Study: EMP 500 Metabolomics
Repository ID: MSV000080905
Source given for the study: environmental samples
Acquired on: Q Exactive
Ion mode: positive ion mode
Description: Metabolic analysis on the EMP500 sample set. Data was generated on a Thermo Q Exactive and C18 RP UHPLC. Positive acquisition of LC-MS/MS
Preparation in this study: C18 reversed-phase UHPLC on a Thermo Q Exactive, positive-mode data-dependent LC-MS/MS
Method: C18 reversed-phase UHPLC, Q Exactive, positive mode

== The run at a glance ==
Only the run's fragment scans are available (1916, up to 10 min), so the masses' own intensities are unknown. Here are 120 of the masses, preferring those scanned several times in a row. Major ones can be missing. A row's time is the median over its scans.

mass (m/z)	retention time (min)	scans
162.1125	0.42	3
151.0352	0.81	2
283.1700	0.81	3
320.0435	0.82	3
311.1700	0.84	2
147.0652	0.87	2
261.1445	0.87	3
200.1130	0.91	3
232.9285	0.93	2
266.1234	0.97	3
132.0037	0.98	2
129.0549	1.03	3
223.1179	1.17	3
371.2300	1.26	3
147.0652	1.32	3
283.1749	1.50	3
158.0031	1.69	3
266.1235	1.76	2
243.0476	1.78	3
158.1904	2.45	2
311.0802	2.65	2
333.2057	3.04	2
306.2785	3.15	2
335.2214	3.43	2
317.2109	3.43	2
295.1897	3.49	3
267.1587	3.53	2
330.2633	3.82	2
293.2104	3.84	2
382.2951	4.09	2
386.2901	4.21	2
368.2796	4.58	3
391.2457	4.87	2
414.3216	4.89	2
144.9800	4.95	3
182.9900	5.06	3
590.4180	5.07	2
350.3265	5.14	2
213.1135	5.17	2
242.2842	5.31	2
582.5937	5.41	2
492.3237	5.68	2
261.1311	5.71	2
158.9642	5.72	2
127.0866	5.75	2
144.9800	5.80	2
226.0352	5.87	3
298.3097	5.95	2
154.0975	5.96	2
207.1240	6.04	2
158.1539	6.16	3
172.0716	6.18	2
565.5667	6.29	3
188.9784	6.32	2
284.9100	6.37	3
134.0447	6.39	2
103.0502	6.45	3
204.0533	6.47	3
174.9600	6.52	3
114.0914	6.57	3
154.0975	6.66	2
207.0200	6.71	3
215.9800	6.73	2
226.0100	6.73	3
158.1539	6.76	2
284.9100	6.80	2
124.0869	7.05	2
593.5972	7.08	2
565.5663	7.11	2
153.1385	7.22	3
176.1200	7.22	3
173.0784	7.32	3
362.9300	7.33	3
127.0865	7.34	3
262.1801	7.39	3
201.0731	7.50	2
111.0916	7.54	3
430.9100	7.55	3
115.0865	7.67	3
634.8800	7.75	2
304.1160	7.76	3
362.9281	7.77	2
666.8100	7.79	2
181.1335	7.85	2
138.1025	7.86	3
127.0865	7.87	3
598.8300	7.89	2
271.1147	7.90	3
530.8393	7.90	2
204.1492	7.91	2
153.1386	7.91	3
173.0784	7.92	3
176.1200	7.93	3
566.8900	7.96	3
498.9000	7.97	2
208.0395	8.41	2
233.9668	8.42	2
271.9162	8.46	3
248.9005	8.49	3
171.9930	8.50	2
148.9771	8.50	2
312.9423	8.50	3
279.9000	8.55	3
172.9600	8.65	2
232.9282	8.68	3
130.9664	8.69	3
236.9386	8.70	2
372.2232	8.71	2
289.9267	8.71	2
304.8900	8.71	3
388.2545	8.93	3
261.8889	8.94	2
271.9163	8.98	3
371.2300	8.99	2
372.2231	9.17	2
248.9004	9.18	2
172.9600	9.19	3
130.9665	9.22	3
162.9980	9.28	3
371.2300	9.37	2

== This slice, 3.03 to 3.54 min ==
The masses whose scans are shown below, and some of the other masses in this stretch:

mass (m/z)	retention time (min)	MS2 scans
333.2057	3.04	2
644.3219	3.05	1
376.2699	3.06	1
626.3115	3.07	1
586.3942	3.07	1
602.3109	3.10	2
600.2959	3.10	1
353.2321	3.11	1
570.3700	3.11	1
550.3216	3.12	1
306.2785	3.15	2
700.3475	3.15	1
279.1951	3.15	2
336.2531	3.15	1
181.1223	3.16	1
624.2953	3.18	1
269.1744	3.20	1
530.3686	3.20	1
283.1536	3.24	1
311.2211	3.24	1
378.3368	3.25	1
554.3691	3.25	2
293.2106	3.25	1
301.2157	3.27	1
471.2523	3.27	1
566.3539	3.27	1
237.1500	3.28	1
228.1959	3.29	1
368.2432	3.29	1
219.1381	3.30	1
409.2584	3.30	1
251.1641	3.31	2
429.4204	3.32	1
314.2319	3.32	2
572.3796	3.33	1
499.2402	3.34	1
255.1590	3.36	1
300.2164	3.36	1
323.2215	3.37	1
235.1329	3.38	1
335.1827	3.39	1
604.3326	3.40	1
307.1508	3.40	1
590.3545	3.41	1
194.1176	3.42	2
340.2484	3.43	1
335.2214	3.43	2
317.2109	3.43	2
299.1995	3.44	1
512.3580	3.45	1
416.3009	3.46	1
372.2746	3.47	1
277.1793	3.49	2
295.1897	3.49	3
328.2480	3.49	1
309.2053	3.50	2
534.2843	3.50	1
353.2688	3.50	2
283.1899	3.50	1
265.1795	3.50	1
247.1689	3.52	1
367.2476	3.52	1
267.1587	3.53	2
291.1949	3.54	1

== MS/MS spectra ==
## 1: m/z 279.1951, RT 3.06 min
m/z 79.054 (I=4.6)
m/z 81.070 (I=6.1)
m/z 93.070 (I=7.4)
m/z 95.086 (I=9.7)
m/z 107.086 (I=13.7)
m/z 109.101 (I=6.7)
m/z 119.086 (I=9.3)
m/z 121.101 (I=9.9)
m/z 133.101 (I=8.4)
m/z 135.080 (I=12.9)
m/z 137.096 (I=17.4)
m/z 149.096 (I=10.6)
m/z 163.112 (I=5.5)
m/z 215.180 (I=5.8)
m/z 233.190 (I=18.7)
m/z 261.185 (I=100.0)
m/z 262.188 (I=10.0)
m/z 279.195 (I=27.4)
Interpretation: Composition C17H27O3+; not identified further.
Peak formulas, by exact mass: 279.195 C17H27O3+ (precursor); 261.185 C17H25O2+; 233.190 C16H25O+; 215.180 C16H23+; 163.112 C11H15O+; 149.096 C10H13O+; 137.096 C9H13O+; 135.080 C9H11O+; 133.101 C10H13+; 121.101 C9H13+; 119.086 C9H11+; 109.101 C8H13+; 107.086 C8H11+; 95.086 C7H11+; 93.070 C7H9+; 81.070 C6H9+; 79.054 C6H7+

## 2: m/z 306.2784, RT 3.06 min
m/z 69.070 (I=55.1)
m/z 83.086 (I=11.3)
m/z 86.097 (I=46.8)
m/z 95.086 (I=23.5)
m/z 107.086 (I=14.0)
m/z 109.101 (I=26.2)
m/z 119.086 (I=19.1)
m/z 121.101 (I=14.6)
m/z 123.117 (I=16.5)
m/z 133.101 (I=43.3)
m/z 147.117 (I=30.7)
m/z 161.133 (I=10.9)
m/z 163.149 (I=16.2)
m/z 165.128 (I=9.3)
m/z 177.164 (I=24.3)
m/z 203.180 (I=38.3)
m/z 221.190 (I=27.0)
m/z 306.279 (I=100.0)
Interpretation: Composition C20H36NO+; not identified further.
Peak formulas, by exact mass: 306.279 C20H36NO+ (precursor); 221.190 C15H25O+; 203.180 C15H23+; 177.164 C13H21+; 165.128 C11H17O+; 163.149 C12H19+; 161.133 C12H17+; 147.117 C11H15+; 133.101 C10H13+; 123.117 C9H15+; 121.101 C9H13+; 119.086 C9H11+; 109.101 C8H13+; 107.086 C8H11+; 95.086 C7H11+; 86.097 C5H12N+; 83.086 C6H11+; 69.070 C5H9+

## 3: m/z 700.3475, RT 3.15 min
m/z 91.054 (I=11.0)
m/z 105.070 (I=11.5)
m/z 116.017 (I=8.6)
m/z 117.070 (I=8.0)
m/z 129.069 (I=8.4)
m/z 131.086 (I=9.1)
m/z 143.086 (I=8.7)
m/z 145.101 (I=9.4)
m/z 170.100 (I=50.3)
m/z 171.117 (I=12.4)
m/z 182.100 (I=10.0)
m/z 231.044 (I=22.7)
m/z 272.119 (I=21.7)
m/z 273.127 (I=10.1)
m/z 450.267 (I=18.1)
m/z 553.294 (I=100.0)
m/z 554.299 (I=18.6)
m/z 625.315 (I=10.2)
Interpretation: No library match. Formula candidates: C42H54NO4S2+, score 0.18. Mass differences fit C2H5NO2 to 625.315. Small ions: 171.117 C13H15+, 145.101 C11H13+, 143.086 C11H11+, 131.086 C10H11+, 129.069 C10H9+, 117.070 C9H9+, 105.070 C8H9+, 91.054 C7H7+.

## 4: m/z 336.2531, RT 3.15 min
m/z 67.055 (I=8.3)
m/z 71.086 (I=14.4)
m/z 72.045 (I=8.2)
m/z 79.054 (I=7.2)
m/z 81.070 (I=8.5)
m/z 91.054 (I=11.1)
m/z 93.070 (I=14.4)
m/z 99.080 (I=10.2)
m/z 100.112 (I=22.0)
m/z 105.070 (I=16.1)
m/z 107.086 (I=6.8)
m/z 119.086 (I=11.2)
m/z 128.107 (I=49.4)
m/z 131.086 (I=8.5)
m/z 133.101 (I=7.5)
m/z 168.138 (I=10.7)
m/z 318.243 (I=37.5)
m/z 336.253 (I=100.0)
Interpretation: Ion C20H34NO3+, likely [M+H]+ of C20H33NO3; structure open.
Peak formulas, by exact mass: 336.253 C20H34NO3+ (precursor); 318.243 C20H32NO2+; 168.138 C10H18NO+; 133.101 C10H13+; 131.086 C10H11+; 128.107 C7H14NO+; 119.086 C9H11+; 107.086 C8H11+; 105.070 C8H9+; 100.112 C6H14N+; 99.080 C6H11O+; 93.070 C7H9+; 91.054 C7H7+; 81.070 C6H9+; 79.054 C6H7+; 72.045 C3H6NO+; 71.086 C5H11+; 67.055 C5H7+

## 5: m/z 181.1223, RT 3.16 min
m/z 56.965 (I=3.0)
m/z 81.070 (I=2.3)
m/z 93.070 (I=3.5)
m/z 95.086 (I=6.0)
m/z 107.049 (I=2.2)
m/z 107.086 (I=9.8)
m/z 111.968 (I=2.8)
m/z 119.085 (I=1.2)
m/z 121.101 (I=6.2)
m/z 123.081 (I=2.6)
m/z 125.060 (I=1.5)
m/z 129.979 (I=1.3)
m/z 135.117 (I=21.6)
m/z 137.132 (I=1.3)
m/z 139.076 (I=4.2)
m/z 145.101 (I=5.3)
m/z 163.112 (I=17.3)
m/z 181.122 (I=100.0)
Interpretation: Level 2: Dihydroactinidiolide | C11H16O2 | [M+H]+ | C1CCC(C)(C)C2=CC(=O)OC12C Stereochemistry is not determined. Belongs to Benzofurans.
Peak formulas, by exact mass: 181.122 C11H17O2+ (precursor); 163.112 C11H15O+; 145.101 C11H13+; 139.076 C8H11O2+; 137.132 C10H17+; 135.117 C10H15+; 125.060 C7H9O2+; 123.081 C8H11O+; 121.101 C9H13+; 119.085 C9H11+; 107.086 C8H11+; 107.049 C7H7O+; 95.086 C7H11+; 93.070 C7H9+; 81.070 C6H9+

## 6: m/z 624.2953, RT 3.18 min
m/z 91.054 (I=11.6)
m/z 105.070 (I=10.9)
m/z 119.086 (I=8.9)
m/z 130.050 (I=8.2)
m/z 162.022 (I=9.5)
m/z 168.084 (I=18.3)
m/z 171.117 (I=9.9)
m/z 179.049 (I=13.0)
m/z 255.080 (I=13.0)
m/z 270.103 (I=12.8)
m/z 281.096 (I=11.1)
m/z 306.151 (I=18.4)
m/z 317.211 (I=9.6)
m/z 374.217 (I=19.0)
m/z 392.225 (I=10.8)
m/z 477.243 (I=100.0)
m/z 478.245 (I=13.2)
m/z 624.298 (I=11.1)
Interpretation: Tentative composition C30H46N3O9S+. Class: Carboxylic acids and derivatives.
Structure candidates for C30H45N3O9S [M+H]+, most likely first: Leukotriene C5, CCC=CCC=CCC=CC=CC=CC(SCC(NC(=O)CCC(N)C(=O)O)C(=O)NCC(=O)O)C(O)CCCC(=O)O 6%; 15-deoxy-goyazensolide, CCCCCC=CC=C1C(=O)CC(SCC(NC(=O)CCC(N)C(=O)O)C(=O)NCC(=O)O)C1CC=CCCCC(=O)O 5%; other 89%
Peak formulas, by exact mass: 624.298 C30H46N3O9S+ (precursor); 477.243 C25H37N2O5S+; 392.225 C22H34NO3S+; 317.211 C20H29O3+; 306.151 C17H24NO2S+; 270.103 C18H12N3+; 171.117 C13H15+; 168.084 C9H14NS+; 162.022 C5H8NO3S+; 130.050 C5H8NO3+; 119.086 C9H11+; 105.070 C8H9+; 91.054 C7H7+

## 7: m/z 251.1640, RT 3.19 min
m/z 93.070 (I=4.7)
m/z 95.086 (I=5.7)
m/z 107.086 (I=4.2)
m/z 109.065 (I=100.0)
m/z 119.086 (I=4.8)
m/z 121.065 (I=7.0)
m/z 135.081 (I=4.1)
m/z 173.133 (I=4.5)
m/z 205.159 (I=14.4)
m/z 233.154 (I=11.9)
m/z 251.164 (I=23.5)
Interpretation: Composition C15H23O3+; not identified further.
Peak formulas, by exact mass: 251.164 C15H23O3+ (precursor); 233.154 C15H21O2+; 205.159 C14H21O+; 173.133 C13H17+; 135.081 C9H11O+; 121.065 C8H9O+; 119.086 C9H11+; 109.065 C7H9O+; 107.086 C8H11+; 95.086 C7H11+; 93.070 C7H9+

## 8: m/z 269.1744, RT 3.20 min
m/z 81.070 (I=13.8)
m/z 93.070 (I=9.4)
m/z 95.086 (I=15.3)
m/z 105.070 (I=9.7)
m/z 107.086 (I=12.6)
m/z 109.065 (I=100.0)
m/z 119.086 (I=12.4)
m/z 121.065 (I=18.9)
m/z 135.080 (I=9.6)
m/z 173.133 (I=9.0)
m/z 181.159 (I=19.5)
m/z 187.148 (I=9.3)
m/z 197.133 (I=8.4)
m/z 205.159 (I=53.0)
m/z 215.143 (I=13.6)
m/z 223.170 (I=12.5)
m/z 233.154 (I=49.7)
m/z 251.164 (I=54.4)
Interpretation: Composition C15H25O4+; not identified further.
Peak formulas, by exact mass: 251.164 C15H23O3+; 233.154 C15H21O2+; 223.170 C14H23O2+; 215.143 C15H19O+; 205.159 C14H21O+; 197.133 C15H17+; 187.148 C14H19+; 181.159 C12H21O+; 173.133 C13H17+; 135.080 C9H11O+; 121.065 C8H9O+; 119.086 C9H11+; 109.065 C7H9O+; 107.086 C8H11+; 105.070 C8H9+; 95.086 C7H11+; 93.070 C7H9+; 81.070 C6H9+

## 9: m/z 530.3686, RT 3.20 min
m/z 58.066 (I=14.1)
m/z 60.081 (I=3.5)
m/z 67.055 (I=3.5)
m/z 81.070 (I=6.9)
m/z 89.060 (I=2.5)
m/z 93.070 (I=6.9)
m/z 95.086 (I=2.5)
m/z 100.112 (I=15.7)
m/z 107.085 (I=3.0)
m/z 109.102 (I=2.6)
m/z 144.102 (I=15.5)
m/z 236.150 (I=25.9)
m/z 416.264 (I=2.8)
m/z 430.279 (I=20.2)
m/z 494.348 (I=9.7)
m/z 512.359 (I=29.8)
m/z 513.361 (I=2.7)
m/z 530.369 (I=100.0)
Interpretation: Ion C28H52NO8+, likely [M+H]+ of C28H51NO8; structure open.
Peak formulas, by exact mass: 530.369 C28H52NO8+ (precursor); 512.359 C28H50NO7+; 494.348 C28H48NO6+; 430.279 C22H40NO7+; 416.264 C21H38NO7+; 236.150 C10H22NO5+; 144.102 C7H14NO2+; 109.102 C8H13+; 107.085 C8H11+; 100.112 C6H14N+; 95.086 C7H11+; 93.070 C7H9+; 81.070 C6H9+; 67.055 C5H7+; 60.081 C3H10N+; 58.066 C3H8N+

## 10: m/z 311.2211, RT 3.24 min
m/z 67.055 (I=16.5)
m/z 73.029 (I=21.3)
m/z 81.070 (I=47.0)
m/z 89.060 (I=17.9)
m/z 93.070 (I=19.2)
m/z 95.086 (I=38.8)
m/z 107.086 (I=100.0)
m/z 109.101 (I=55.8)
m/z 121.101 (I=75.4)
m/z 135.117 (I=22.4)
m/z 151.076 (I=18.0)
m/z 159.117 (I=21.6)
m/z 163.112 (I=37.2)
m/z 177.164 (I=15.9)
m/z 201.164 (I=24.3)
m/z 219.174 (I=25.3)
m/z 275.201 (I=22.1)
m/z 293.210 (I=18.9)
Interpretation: Composition C18H31O4+; not identified further.
Peak formulas, by exact mass: 275.201 C18H27O2+; 219.174 C15H23O+; 201.164 C15H21+; 177.164 C13H21+; 163.112 C11H15O+; 159.117 C12H15+; 151.076 C9H11O2+; 135.117 C10H15+; 121.101 C9H13+; 109.101 C8H13+; 107.086 C8H11+; 95.086 C7H11+; 93.070 C7H9+; 81.070 C6H9+; 73.029 C3H5O2+; 67.055 C5H7+

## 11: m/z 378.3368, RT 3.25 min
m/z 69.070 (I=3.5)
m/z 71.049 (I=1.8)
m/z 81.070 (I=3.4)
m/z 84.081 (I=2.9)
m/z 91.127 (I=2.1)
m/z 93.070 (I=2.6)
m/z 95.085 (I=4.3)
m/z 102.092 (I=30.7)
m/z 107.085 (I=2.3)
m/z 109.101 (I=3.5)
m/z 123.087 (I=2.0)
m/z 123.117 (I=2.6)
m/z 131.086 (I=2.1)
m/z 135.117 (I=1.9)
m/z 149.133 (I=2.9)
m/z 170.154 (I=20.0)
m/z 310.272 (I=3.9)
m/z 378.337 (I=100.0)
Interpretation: Composition C24H44NO2+; not identified further. Class: Steroids and steroid derivatives.
Peak formulas, by exact mass: 378.337 C24H44NO2+ (precursor); 170.154 C10H20NO+; 149.133 C11H17+; 135.117 C10H15+; 131.086 C10H11+; 123.117 C9H15+; 109.101 C8H13+; 107.085 C8H11+; 95.085 C7H11+; 93.070 C7H9+; 81.070 C6H9+; 71.049 C4H7O+; 69.070 C5H9+

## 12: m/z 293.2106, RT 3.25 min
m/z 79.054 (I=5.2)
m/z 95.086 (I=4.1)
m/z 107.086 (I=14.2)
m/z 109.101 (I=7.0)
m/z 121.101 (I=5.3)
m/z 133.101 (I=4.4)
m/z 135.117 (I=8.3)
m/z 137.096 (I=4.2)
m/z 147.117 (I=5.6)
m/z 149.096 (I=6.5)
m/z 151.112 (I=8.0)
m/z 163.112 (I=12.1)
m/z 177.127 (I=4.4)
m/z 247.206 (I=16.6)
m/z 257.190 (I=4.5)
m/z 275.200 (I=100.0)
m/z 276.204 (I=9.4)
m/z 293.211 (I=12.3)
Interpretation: Composition C18H29O3+; not identified further.
Peak formulas, by exact mass: 293.211 C18H29O3+ (precursor); 275.200 C18H27O2+; 257.190 C18H25O+; 247.206 C17H27O+; 177.127 C12H17O+; 163.112 C11H15O+; 151.112 C10H15O+; 149.096 C10H13O+; 147.117 C11H15+; 137.096 C9H13O+; 135.117 C10H15+; 133.101 C10H13+; 121.101 C9H13+; 109.101 C8H13+; 107.086 C8H11+; 95.086 C7H11+; 79.054 C6H7+

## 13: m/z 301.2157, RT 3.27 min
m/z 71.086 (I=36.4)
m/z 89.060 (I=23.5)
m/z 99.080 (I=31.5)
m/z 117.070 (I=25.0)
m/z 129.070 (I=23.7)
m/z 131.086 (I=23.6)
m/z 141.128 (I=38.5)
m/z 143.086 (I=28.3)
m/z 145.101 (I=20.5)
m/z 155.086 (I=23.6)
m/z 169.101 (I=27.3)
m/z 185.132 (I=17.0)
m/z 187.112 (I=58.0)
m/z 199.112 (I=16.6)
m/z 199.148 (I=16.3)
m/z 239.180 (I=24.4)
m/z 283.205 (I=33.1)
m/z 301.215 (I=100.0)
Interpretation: Composition C20H29O2+; not identified further.
Peak formulas, by exact mass: 301.215 C20H29O2+ (precursor); 283.205 C20H27O+; 239.180 C18H23+; 199.148 C15H19+; 199.112 C14H15O+; 187.112 C13H15O+; 185.132 C14H17+; 169.101 C13H13+; 155.086 C12H11+; 145.101 C11H13+; 143.086 C11H11+; 141.128 C9H17O+; 131.086 C10H11+; 129.070 C10H9+; 117.070 C9H9+; 99.080 C6H11O+; 71.086 C5H11+

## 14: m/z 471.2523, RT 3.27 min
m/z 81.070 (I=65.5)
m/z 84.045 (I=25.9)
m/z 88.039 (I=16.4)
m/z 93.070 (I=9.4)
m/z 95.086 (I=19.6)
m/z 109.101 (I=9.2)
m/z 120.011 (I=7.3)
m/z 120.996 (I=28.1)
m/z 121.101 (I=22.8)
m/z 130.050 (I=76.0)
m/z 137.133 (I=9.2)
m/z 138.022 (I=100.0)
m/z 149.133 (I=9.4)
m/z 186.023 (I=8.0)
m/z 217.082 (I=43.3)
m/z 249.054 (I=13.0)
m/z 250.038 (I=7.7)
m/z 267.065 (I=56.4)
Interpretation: Ion C23H39N2O6S+, likely [M+H]+ of C23H38N2O6S; structure open. Class: Prenol lipids.
Peak formulas, by exact mass: 267.065 C8H15N2O6S+; 250.038 C8H12NO6S+; 217.082 C8H13N2O5+; 186.023 C7H8NO3S+; 149.133 C11H17+; 138.022 C3H8NO3S+; 137.133 C10H17+; 130.050 C5H8NO3+; 121.101 C9H13+; 120.996 C3H5O3S+; 120.011 C3H6NO2S+; 109.101 C8H13+; 95.086 C7H11+; 93.070 C7H9+; 88.039 C3H6NO2+; 84.045 C4H6NO+; 81.070 C6H9+

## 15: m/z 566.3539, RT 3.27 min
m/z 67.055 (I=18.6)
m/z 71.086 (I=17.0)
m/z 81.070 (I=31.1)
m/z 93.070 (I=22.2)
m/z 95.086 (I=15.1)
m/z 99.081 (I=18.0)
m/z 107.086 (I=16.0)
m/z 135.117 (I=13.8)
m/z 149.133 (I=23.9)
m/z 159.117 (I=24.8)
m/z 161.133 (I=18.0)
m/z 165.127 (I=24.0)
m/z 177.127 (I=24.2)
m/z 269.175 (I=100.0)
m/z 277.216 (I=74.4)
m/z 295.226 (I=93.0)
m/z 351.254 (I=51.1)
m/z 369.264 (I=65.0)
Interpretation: Ion C27H52NO11+, likely [M+NH4]+ of C27H48O11; structure open.
Peak formulas, by exact mass: 369.264 C21H37O5+; 295.226 C18H31O3+; 277.216 C18H29O2+; 269.175 C15H25O4+; 177.127 C12H17O+; 165.127 C11H17O+; 161.133 C12H17+; 159.117 C12H15+; 149.133 C11H17+; 135.117 C10H15+; 107.086 C8H11+; 99.081 C6H11O+; 95.086 C7H11+; 93.070 C7H9+; 81.070 C6H9+; 71.086 C5H11+; 67.055 C5H7+

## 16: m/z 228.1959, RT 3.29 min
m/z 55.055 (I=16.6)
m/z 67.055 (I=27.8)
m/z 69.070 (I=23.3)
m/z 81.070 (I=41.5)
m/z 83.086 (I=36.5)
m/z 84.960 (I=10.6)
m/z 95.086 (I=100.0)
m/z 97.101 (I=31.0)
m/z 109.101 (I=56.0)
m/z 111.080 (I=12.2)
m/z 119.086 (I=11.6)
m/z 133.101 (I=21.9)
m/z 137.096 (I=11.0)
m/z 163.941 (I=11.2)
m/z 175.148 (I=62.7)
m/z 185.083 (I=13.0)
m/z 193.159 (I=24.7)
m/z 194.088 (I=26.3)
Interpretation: Composition C13H26NO2+; not identified further.
Peak formulas, by exact mass: 193.159 C13H21O+; 175.148 C13H19+; 133.101 C10H13+; 119.086 C9H11+; 111.080 C7H11O+; 109.101 C8H13+; 97.101 C7H13+; 95.086 C7H11+; 83.086 C6H11+; 81.070 C6H9+; 69.070 C5H9+; 67.055 C5H7+; 55.055 C4H7+

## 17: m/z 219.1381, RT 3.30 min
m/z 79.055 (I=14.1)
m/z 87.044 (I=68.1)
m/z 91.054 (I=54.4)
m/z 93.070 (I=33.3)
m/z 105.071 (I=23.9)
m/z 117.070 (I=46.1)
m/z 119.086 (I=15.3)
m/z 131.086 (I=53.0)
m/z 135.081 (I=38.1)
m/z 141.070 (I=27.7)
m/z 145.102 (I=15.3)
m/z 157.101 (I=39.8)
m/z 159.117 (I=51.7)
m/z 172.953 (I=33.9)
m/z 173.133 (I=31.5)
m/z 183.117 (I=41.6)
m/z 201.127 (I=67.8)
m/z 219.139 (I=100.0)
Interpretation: Composition C14H19O2+; not identified further.
Peak formulas, by exact mass: 219.139 C14H19O2+ (precursor); 201.127 C14H17O+; 183.117 C14H15+; 173.133 C13H17+; 159.117 C12H15+; 157.101 C12H13+; 145.102 C11H13+; 141.070 C11H9+; 135.081 C9H11O+; 131.086 C10H11+; 119.086 C9H11+; 117.070 C9H9+; 105.071 C8H9+; 93.070 C7H9+; 91.054 C7H7+; 87.044 C4H7O2+; 79.055 C6H7+

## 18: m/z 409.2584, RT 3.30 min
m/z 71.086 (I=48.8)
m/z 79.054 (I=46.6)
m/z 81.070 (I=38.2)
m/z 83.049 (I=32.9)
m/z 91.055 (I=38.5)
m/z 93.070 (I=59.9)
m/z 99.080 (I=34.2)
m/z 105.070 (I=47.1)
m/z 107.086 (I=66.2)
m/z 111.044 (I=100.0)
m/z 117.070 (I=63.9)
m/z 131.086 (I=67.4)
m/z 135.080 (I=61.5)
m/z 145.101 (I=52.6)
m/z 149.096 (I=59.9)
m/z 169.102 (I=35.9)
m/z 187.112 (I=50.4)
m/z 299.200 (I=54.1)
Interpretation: Composition C23H37O6+; not identified further.
Peak formulas, by exact mass: 299.200 C20H27O2+; 187.112 C13H15O+; 169.102 C13H13+; 149.096 C10H13O+; 145.101 C11H13+; 135.080 C9H11O+; 131.086 C10H11+; 117.070 C9H9+; 111.044 C6H7O2+; 107.086 C8H11+; 105.070 C8H9+; 99.080 C6H11O+; 93.070 C7H9+; 91.055 C7H7+; 83.049 C5H7O+; 81.070 C6H9+; 79.054 C6H7+; 71.086 C5H11+

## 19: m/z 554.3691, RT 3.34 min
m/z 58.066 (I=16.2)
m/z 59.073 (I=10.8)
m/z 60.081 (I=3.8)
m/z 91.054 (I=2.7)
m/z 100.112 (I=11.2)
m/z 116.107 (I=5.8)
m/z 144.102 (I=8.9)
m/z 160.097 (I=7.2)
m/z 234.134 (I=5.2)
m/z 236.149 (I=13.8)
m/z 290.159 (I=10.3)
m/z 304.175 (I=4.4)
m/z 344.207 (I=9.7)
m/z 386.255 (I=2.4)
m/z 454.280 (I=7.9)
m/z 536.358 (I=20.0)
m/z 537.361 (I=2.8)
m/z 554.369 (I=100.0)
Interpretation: Tentative composition C30H52NO8+.
Peak formulas, by exact mass: 554.369 C30H52NO8+ (precursor); 536.358 C30H50NO7+; 454.280 C24H40NO7+; 386.255 C20H36NO6+; 344.207 C17H30NO6+; 304.175 C14H26NO6+; 290.159 C13H24NO6+; 236.149 C10H22NO5+; 234.134 C10H20NO5+; 160.097 C7H14NO3+; 144.102 C7H14NO2+; 116.107 C6H14NO+; 100.112 C6H14N+; 91.054 C7H7+; 60.081 C3H10N+; 58.066 C3H8N+

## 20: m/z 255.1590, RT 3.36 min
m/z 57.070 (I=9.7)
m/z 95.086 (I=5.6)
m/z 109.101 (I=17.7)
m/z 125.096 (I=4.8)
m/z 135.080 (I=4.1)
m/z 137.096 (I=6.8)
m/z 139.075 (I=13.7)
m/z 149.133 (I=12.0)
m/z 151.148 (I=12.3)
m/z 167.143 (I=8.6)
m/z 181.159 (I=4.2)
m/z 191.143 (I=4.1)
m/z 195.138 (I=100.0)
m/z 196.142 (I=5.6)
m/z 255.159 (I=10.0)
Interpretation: Composition C14H23O4+; not identified further.
Peak formulas, by exact mass: 255.159 C14H23O4+ (precursor); 195.138 C12H19O2+; 191.143 C13H19O+; 181.159 C12H21O+; 167.143 C11H19O+; 151.148 C11H19+; 149.133 C11H17+; 139.075 C8H11O2+; 137.096 C9H13O+; 135.080 C9H11O+; 125.096 C8H13O+; 109.101 C8H13+; 95.086 C7H11+; 57.070 C4H9+

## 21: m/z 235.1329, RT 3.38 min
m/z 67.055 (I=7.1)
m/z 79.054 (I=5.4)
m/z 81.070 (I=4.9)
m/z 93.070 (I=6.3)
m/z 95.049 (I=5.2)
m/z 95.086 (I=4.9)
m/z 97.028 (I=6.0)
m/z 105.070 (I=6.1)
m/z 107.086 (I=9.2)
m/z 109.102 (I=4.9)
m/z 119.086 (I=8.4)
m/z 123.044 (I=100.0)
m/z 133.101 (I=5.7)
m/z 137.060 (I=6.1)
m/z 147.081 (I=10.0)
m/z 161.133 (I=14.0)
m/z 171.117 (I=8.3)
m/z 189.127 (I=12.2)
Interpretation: Composition C14H19O3+; not identified further.
Peak formulas, by exact mass: 189.127 C13H17O+; 171.117 C13H15+; 161.133 C12H17+; 147.081 C10H11O+; 137.060 C8H9O2+; 133.101 C10H13+; 123.044 C7H7O2+; 119.086 C9H11+; 109.102 C8H13+; 107.086 C8H11+; 105.070 C8H9+; 97.028 C5H5O2+; 95.086 C7H11+; 95.049 C6H7O+; 93.070 C7H9+; 81.070 C6H9+; 79.054 C6H7+; 67.055 C5H7+

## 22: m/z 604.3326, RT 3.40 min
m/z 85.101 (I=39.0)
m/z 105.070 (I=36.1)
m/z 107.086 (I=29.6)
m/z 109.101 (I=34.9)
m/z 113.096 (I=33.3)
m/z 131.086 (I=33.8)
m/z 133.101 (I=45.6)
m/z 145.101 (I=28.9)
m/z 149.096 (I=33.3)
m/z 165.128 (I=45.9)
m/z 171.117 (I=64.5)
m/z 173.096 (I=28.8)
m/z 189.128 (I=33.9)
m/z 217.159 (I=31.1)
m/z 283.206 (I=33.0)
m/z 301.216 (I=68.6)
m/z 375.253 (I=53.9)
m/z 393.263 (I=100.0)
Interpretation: Ion C29H50NO12+, likely [M+NH4]+ of C29H46O12; structure open.
Peak formulas, by exact mass: 393.263 C23H37O5+; 375.253 C23H35O4+; 301.216 C20H29O2+; 283.206 C20H27O+; 217.159 C15H21O+; 189.128 C13H17O+; 173.096 C12H13O+; 171.117 C13H15+; 165.128 C11H17O+; 149.096 C10H13O+; 145.101 C11H13+; 133.101 C10H13+; 131.086 C10H11+; 113.096 C7H13O+; 109.101 C8H13+; 107.086 C8H11+; 105.070 C8H9+; 85.101 C6H13+

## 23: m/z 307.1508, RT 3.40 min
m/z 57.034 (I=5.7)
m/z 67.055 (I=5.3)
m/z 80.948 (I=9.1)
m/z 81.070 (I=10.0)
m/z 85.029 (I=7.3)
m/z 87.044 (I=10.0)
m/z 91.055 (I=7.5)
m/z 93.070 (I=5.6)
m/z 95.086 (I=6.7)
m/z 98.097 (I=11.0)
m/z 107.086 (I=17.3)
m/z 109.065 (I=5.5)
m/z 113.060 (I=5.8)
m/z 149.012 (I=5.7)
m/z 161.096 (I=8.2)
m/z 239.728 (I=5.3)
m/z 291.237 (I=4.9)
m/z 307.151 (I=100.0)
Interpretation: Tentative composition C15H24NaO5+. This scan alone may not settle the call.
Peak formulas, by exact mass: 307.151 C15H24NaO5+ (precursor); 161.096 C11H13O+; 113.060 C6H9O2+; 109.065 C7H9O+; 107.086 C8H11+; 95.086 C7H11+; 93.070 C7H9+; 91.055 C7H7+; 87.044 C4H7O2+; 85.029 C4H5O2+; 81.070 C6H9+; 67.055 C5H7+; 57.034 C3H5O+

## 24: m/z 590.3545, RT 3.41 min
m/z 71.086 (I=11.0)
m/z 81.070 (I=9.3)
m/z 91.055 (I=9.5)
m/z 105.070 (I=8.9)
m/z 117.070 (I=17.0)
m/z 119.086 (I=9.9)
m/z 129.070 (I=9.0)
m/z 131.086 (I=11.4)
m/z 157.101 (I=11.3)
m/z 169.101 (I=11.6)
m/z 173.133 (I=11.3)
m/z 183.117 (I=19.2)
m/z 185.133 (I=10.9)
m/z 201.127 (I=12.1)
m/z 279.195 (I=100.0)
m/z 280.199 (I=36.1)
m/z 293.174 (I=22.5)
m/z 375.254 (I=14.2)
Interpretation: Tentative composition C29H52NO11+. This scan alone may not settle the call.
Peak formulas, by exact mass: 293.174 C17H25O4+; 279.195 C17H27O3+; 201.127 C14H17O+; 185.133 C14H17+; 183.117 C14H15+; 173.133 C13H17+; 169.101 C13H13+; 157.101 C12H13+; 131.086 C10H11+; 129.070 C10H9+; 119.086 C9H11+; 117.070 C9H9+; 105.070 C8H9+; 91.055 C7H7+; 81.070 C6H9+; 71.086 C5H11+

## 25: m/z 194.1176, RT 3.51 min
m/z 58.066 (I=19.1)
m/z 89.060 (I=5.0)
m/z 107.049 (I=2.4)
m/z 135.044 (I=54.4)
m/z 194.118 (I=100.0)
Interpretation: Ion C11H16NO2+, likely [M]+ of C11H16NO2; structure open.
Structure candidates for C11H16NO2 [M]+, most likely first: (4-carboxyphenyl)methyl-trimethylazanium, C[N+](C)(C)Cc1ccc(C(=O)O)cc1 57%; (3-carboxyphenyl)methyl-trimethylazanium, C[N+](C)(C)Cc1cccc(C(=O)O)c1 6%; other 37%
Peak formulas, by exact mass: 194.118 C11H16NO2+ (precursor); 135.044 C8H7O2+; 107.049 C7H7O+; 58.066 C3H8N+

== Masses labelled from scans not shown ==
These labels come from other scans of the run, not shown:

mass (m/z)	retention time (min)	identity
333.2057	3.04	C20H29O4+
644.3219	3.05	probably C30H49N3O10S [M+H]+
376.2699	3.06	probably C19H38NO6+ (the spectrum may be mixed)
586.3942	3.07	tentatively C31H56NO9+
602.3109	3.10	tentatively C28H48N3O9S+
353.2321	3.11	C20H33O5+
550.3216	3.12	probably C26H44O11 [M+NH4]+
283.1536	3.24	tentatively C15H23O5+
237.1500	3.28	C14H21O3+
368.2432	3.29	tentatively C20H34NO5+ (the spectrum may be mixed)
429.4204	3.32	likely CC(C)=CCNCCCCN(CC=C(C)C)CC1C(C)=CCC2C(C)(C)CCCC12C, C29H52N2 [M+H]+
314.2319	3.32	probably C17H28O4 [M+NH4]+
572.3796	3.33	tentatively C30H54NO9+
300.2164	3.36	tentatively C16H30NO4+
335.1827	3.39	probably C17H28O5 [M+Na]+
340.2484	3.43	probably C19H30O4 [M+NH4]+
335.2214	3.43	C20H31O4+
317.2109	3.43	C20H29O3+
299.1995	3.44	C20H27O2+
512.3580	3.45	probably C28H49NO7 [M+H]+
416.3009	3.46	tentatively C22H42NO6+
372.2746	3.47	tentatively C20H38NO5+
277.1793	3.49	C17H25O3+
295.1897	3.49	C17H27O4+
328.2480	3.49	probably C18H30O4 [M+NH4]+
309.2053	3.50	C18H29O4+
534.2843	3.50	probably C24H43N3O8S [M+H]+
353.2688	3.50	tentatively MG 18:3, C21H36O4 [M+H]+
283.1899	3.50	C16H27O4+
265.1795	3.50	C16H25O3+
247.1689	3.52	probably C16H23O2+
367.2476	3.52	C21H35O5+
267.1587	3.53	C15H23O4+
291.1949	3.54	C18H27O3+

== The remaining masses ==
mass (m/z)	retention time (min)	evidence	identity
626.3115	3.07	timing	probably [M+H-H2O]+ of the molecule that gives 644.3219 (C30H49N3O10S)
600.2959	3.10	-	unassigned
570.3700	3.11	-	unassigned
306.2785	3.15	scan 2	C20H36NO+
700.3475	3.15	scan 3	unassigned
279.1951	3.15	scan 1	C17H27O3+
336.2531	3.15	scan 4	probably C20H33NO3 [M+H]+
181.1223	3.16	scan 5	putatively Dihydroactinidiolide, C11H16O2 [M+H]+
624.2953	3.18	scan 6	tentatively C30H46N3O9S+
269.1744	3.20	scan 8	C15H25O4+
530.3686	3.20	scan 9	probably C28H51NO8 [M+H]+
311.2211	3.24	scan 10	C18H31O4+
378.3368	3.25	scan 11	C24H44NO2+
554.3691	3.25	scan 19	tentatively C30H52NO8+
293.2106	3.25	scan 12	C18H29O3+
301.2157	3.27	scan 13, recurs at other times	C20H29O2+ (perhaps background, or a peak's tail)
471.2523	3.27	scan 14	probably C23H38N2O6S [M+H]+
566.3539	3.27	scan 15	probably C27H48O11 [M+NH4]+
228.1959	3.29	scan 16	C13H26NO2+
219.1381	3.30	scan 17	C14H19O2+
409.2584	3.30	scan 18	C23H37O6+
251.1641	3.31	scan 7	C15H23O3+
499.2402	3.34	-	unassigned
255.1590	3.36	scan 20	C14H23O4+
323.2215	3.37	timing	probably [M+H]+ of the molecule that gives 340.2484 (C19H30O4)
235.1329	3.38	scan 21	C14H19O3+
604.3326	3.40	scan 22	probably C29H46O12 [M+NH4]+
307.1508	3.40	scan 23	tentatively C15H24NaO5+
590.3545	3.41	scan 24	tentatively C29H52NO11+
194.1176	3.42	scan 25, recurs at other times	probably C11H16NO2 [M]+ (perhaps background, or a peak's tail)

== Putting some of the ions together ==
- At 3.05 min, 2 masses probably come from one molecule, C30H49N3O10S: 644.3219 [M+H]+ and 626.3115 [M+H-H2O]+.
- At 3.43 min, 2 masses probably come from one molecule, C19H30O4: 340.2484 [M+NH4]+ and 323.2215 [M+H]+.